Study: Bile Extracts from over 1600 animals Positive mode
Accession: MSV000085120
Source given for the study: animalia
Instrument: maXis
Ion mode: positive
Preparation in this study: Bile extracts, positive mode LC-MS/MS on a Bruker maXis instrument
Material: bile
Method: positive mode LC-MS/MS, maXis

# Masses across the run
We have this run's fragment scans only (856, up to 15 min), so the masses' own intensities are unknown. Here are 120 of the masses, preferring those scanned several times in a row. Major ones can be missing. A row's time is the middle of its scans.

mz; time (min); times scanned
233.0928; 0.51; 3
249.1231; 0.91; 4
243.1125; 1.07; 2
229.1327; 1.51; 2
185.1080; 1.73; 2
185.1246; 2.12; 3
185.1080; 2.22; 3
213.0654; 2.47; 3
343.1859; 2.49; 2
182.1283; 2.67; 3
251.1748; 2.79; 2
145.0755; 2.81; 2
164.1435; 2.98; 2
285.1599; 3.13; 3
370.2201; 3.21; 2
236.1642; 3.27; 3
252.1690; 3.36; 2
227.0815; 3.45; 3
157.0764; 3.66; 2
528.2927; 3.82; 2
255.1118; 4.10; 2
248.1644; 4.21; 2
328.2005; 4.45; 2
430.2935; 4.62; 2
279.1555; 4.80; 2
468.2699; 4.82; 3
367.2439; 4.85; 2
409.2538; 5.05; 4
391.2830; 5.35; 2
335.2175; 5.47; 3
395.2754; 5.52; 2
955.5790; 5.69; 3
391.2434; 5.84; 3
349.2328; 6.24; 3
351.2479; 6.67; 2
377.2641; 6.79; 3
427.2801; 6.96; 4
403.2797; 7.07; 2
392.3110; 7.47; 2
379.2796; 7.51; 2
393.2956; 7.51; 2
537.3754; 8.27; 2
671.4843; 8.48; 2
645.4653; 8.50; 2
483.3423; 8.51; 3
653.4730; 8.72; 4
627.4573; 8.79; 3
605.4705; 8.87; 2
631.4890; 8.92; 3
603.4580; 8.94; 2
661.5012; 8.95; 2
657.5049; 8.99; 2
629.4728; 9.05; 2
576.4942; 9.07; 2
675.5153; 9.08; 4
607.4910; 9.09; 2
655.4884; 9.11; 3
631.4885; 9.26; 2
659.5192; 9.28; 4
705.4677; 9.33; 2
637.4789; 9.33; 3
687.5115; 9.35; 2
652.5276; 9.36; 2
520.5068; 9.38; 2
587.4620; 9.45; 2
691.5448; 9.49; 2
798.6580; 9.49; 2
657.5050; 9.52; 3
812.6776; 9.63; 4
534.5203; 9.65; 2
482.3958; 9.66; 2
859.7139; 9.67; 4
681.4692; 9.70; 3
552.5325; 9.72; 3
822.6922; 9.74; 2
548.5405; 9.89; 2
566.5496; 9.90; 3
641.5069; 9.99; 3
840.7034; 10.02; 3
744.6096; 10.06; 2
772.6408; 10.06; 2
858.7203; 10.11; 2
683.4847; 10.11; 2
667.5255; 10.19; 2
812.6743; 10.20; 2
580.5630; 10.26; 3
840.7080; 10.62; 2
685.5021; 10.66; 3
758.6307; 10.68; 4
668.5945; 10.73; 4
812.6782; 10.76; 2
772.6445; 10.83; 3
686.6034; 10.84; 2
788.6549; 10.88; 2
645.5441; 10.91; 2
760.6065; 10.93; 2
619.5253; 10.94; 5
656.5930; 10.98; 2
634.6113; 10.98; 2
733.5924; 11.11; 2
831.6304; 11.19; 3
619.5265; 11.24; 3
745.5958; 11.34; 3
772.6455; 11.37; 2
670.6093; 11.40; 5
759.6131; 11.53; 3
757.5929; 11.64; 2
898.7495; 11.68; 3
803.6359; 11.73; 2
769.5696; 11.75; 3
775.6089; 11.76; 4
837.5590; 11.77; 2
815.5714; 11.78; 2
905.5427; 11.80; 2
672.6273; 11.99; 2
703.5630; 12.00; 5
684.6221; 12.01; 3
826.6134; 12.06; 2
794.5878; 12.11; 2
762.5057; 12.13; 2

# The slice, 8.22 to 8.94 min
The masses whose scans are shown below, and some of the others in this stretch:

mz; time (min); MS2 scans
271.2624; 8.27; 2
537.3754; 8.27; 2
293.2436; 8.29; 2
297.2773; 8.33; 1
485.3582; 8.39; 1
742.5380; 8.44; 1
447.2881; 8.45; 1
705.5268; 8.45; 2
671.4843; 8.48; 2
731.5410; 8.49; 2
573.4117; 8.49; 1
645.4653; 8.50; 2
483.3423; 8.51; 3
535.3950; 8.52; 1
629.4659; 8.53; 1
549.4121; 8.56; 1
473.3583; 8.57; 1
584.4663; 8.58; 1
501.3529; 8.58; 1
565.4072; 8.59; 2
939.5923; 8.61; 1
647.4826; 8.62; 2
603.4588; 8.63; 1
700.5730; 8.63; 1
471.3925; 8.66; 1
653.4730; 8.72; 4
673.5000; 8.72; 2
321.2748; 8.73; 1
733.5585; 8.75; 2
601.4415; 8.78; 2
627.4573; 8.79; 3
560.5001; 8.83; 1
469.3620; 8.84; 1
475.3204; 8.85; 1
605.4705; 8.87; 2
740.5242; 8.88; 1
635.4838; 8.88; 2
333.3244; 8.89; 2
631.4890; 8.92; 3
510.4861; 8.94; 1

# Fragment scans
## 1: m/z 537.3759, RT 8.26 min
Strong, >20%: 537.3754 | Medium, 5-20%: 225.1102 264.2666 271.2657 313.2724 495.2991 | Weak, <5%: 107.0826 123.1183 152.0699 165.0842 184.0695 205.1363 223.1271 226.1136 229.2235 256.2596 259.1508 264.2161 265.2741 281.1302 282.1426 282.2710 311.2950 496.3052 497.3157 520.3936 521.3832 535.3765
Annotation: Low-mass fragments fit 123.1183 C9H15+.

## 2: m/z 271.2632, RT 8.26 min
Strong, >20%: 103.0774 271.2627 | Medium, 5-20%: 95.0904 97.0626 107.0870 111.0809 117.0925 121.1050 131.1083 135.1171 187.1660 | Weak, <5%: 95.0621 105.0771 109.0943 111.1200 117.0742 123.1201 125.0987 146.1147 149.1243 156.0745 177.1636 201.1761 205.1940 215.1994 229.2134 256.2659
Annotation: The ion is C17H35O2+.

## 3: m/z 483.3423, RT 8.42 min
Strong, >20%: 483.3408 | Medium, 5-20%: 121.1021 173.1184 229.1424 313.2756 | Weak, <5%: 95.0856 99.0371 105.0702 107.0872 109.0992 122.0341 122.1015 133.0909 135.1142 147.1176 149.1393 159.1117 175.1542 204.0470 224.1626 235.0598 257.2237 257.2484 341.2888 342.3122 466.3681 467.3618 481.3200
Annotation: Best ion formula, uncertain: C26H47N2O6+. This ion alone may not settle the call.
Peak formulas, by exact mass:
  m/z 95.0856 C7H11+
  m/z 105.0702 C8H9+
  m/z 107.0872 C8H11+
  m/z 109.0992 C8H13+
  m/z 121.1021 C9H13+
  m/z 135.1142 C5H15N2O2+
  m/z 147.1176 C11H15+
  m/z 159.1117 C7H15N2O2+
  m/z 173.1184 C9H17O3+
  m/z 224.1626 C13H22NO2+
  m/z 229.1424 C12H21O4+
  m/z 235.0598 C12H11O5+
  m/z 257.2484 C16H33O2+
  m/z 483.3408 C26H47N2O6+ precursor

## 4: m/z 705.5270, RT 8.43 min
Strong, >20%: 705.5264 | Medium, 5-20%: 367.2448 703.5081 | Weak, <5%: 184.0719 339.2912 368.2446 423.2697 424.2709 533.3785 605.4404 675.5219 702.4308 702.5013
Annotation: Tentative formulas, best first: C40H74NaO8+ 0.19.

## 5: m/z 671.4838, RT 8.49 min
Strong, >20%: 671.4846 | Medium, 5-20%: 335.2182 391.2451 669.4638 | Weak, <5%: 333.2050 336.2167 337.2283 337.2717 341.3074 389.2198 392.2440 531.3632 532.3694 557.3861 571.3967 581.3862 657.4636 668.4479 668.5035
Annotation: Best ion formula, uncertain: C39H68NaO7+.
Peak formulas, by exact mass:
  m/z 341.3074 C21H41O3+
  m/z 557.3861 C32H54NaO6+
  m/z 571.3967 C33H56NaO6+
  m/z 657.4636 C38H66NaO7+
  m/z 671.4846 C39H68NaO7+ precursor

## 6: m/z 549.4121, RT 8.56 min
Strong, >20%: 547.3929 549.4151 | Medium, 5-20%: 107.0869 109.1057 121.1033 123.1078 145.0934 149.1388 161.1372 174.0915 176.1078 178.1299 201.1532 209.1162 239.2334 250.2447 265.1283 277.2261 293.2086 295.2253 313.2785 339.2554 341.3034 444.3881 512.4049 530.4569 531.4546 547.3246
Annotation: Low-mass fragments fit 149.1388 C5H17N4O+, 107.0869 C8H11+.

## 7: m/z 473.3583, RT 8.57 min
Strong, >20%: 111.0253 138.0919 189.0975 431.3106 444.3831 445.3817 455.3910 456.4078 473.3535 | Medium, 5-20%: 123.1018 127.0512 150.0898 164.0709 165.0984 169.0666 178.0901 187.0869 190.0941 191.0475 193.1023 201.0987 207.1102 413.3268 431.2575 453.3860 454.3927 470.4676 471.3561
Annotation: Losses from the precursor: C3H6 to 431.3106.

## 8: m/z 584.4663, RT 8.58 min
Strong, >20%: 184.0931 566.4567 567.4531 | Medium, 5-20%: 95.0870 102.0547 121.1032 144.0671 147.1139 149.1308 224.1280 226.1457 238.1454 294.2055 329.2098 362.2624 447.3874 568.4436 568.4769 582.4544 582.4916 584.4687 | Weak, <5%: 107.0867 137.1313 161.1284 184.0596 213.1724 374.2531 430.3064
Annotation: Losses from the precursor: H2O to 566.4567. Low-mass fragments fit 102.0547 C4H8NO2+, 95.0870 C7H11+.

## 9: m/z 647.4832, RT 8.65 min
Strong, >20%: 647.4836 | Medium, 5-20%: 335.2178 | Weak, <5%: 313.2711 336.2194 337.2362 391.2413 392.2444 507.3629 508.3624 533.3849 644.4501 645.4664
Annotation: Ion C37H68NaO7+, likely [M+Na]+ of C37H68O7; structure open.
Peak formulas, by exact mass:
  m/z 313.2711 C19H37O3+
  m/z 391.2413 C21H36NaO5+
  m/z 533.3849 C30H54NaO6+
  m/z 647.4836 C37H68NaO7+ precursor

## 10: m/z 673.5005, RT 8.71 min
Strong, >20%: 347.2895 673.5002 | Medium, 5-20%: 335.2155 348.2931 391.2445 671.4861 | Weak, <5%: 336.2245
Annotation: Best ion formula, uncertain: C39H70NaO7+.
Peak formulas, by exact mass:
  m/z 335.2155 C18H32NaO4+
  m/z 347.2895 C21H40NaO2+
  m/z 673.5002 C39H70NaO7+ precursor

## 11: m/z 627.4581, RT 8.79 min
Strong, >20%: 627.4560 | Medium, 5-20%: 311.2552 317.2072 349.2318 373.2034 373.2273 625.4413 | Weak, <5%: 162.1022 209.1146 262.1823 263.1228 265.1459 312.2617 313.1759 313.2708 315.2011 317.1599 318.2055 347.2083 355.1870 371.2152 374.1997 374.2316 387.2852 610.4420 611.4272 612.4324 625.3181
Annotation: Best ion formula, uncertain: C37H64NaO6+. This ion alone may not settle the call.
Peak formulas, by exact mass:
  m/z 263.1228 C13H20NaO4+
  m/z 265.1459 C15H21O4+
  m/z 313.2708 C19H37O3+
  m/z 349.2318 C19H34NaO4+
  m/z 355.1870 C20H28NaO4+
  m/z 371.2152 C21H32NaO4+
  m/z 611.4272 C36H60NaO6+
  m/z 627.4560 C37H64NaO6+ precursor

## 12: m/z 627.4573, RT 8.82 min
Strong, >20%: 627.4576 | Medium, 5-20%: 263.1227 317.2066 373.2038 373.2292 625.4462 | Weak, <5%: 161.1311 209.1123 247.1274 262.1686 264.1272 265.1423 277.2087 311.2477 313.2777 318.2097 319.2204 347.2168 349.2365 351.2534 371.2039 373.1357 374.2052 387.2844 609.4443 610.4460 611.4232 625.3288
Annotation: Best ion formula, uncertain: C37H64NaO6+. This ion alone may not settle the call.
Peak formulas, by exact mass:
  m/z 209.1123 C10H18NaO3+
  m/z 247.1274 C13H20NaO3+
  m/z 263.1227 C13H20NaO4+
  m/z 319.2204 C18H32NaO3+
  m/z 609.4443 C37H62NaO5+
  m/z 611.4232 C36H60NaO6+
  m/z 627.4576 C37H64NaO6+ precursor

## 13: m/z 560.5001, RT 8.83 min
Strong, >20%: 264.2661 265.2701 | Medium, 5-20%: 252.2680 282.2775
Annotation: Tentatively the lipid Cer 36:4;O2 (C36H65NO3, [M+H]+).
Peak formulas, by exact mass:
  m/z 252.2680 C17H34N+
  m/z 264.2661 C18H34N+
  m/z 282.2775 C18H36NO+

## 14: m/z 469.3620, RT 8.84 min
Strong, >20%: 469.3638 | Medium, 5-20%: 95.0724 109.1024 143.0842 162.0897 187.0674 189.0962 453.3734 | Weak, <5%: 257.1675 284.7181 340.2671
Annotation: Best ion formula, uncertain: C31H49O3+. May be an in-source fragment.

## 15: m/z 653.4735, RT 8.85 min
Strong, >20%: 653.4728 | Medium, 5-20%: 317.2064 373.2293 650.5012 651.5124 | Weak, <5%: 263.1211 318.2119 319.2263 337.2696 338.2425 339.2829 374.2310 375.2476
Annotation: Best ion formula, uncertain: C39H66NaO6+. This ion alone may not settle the call.

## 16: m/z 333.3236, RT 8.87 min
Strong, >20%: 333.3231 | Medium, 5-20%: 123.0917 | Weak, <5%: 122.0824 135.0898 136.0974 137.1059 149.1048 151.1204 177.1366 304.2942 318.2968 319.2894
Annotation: The ion is C22H41N2+.
Peak formulas, by exact mass:
  m/z 123.0917 C7H11N2+
  m/z 135.0898 C8H11N2+
  m/z 137.1059 C8H13N2+
  m/z 177.1366 C11H17N2+
  m/z 333.3231 C22H41N2+ precursor

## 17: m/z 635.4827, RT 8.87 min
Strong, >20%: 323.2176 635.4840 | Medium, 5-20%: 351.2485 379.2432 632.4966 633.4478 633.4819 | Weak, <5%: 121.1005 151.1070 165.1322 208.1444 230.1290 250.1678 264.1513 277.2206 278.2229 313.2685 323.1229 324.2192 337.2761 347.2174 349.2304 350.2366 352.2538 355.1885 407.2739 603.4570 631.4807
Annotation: Best ion formula, uncertain: C38H67O7+. This ion alone may not settle the call.
Peak formulas, by exact mass:
  m/z 121.1005 C9H13+
  m/z 323.2176 C19H31O4+
  m/z 337.2761 C21H37O3+
  m/z 347.2174 C21H31O4+
  m/z 351.2485 C21H35O4+
  m/z 379.2432 C22H35O5+
  m/z 407.2739 C24H39O5+
  m/z 603.4570 C37H63O6+
  m/z 635.4840 C38H67O7+ precursor

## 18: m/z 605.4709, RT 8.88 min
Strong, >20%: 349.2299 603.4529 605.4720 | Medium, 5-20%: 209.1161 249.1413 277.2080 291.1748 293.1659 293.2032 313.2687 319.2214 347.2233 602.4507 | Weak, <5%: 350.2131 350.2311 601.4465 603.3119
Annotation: Best ion formula, uncertain: C35H66NaO6+. This scan alone may not settle the call.

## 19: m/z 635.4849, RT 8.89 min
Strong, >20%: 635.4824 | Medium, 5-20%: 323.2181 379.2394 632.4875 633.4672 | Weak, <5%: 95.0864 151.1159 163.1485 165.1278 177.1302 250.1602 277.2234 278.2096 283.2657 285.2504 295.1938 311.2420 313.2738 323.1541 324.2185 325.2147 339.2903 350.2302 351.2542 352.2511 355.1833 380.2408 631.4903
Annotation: Best ion formula, uncertain: C38H67O7+. This ion alone may not settle the call.

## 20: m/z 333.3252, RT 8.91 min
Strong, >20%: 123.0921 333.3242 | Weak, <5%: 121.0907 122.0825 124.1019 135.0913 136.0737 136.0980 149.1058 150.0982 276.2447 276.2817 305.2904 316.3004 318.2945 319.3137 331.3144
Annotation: The ion is C22H41N2+.
Peak formulas, by exact mass:
  m/z 123.0921 C7H11N2+
  m/z 135.0913 C8H11N2+
  m/z 149.1058 C9H13N2+
  m/z 316.3004 C22H38N+
  m/z 319.3137 C21H39N2+
  m/z 333.3242 C22H41N2+ precursor

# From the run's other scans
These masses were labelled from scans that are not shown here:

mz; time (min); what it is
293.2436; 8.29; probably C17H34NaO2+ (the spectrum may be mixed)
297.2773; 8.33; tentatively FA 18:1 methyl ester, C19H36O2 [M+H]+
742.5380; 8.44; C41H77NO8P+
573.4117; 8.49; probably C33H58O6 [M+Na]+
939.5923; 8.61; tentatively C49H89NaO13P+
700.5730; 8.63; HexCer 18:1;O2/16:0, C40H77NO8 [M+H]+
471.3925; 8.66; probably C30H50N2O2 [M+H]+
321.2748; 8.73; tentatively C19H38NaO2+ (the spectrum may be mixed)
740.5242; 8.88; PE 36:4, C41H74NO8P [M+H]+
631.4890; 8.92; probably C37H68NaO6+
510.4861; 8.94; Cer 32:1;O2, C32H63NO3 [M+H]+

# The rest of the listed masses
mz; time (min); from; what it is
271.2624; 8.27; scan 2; probably C17H35O2+
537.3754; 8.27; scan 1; unknown
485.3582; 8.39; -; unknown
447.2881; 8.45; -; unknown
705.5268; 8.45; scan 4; unknown
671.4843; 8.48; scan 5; tentatively C39H68NaO7+
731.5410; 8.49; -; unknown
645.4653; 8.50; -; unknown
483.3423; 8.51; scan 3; tentatively C26H47N2O6+
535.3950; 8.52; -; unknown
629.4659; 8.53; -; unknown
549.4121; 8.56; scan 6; unknown
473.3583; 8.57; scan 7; unknown
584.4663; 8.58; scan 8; unknown
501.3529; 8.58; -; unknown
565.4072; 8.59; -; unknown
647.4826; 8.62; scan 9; probably C37H68O7 [M+Na]+
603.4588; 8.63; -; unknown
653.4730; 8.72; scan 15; tentatively C39H66NaO6+
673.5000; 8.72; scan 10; tentatively C39H70NaO7+
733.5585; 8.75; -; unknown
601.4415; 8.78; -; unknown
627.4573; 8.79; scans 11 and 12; tentatively C37H64NaO6+
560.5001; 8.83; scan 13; tentatively Cer 36:4;O2, C36H65NO3 [M+H]+
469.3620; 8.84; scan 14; tentatively C31H49O3+
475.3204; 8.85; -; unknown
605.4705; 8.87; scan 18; tentatively C35H66NaO6+
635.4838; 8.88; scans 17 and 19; tentatively C38H67O7+
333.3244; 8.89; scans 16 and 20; C22H41N2+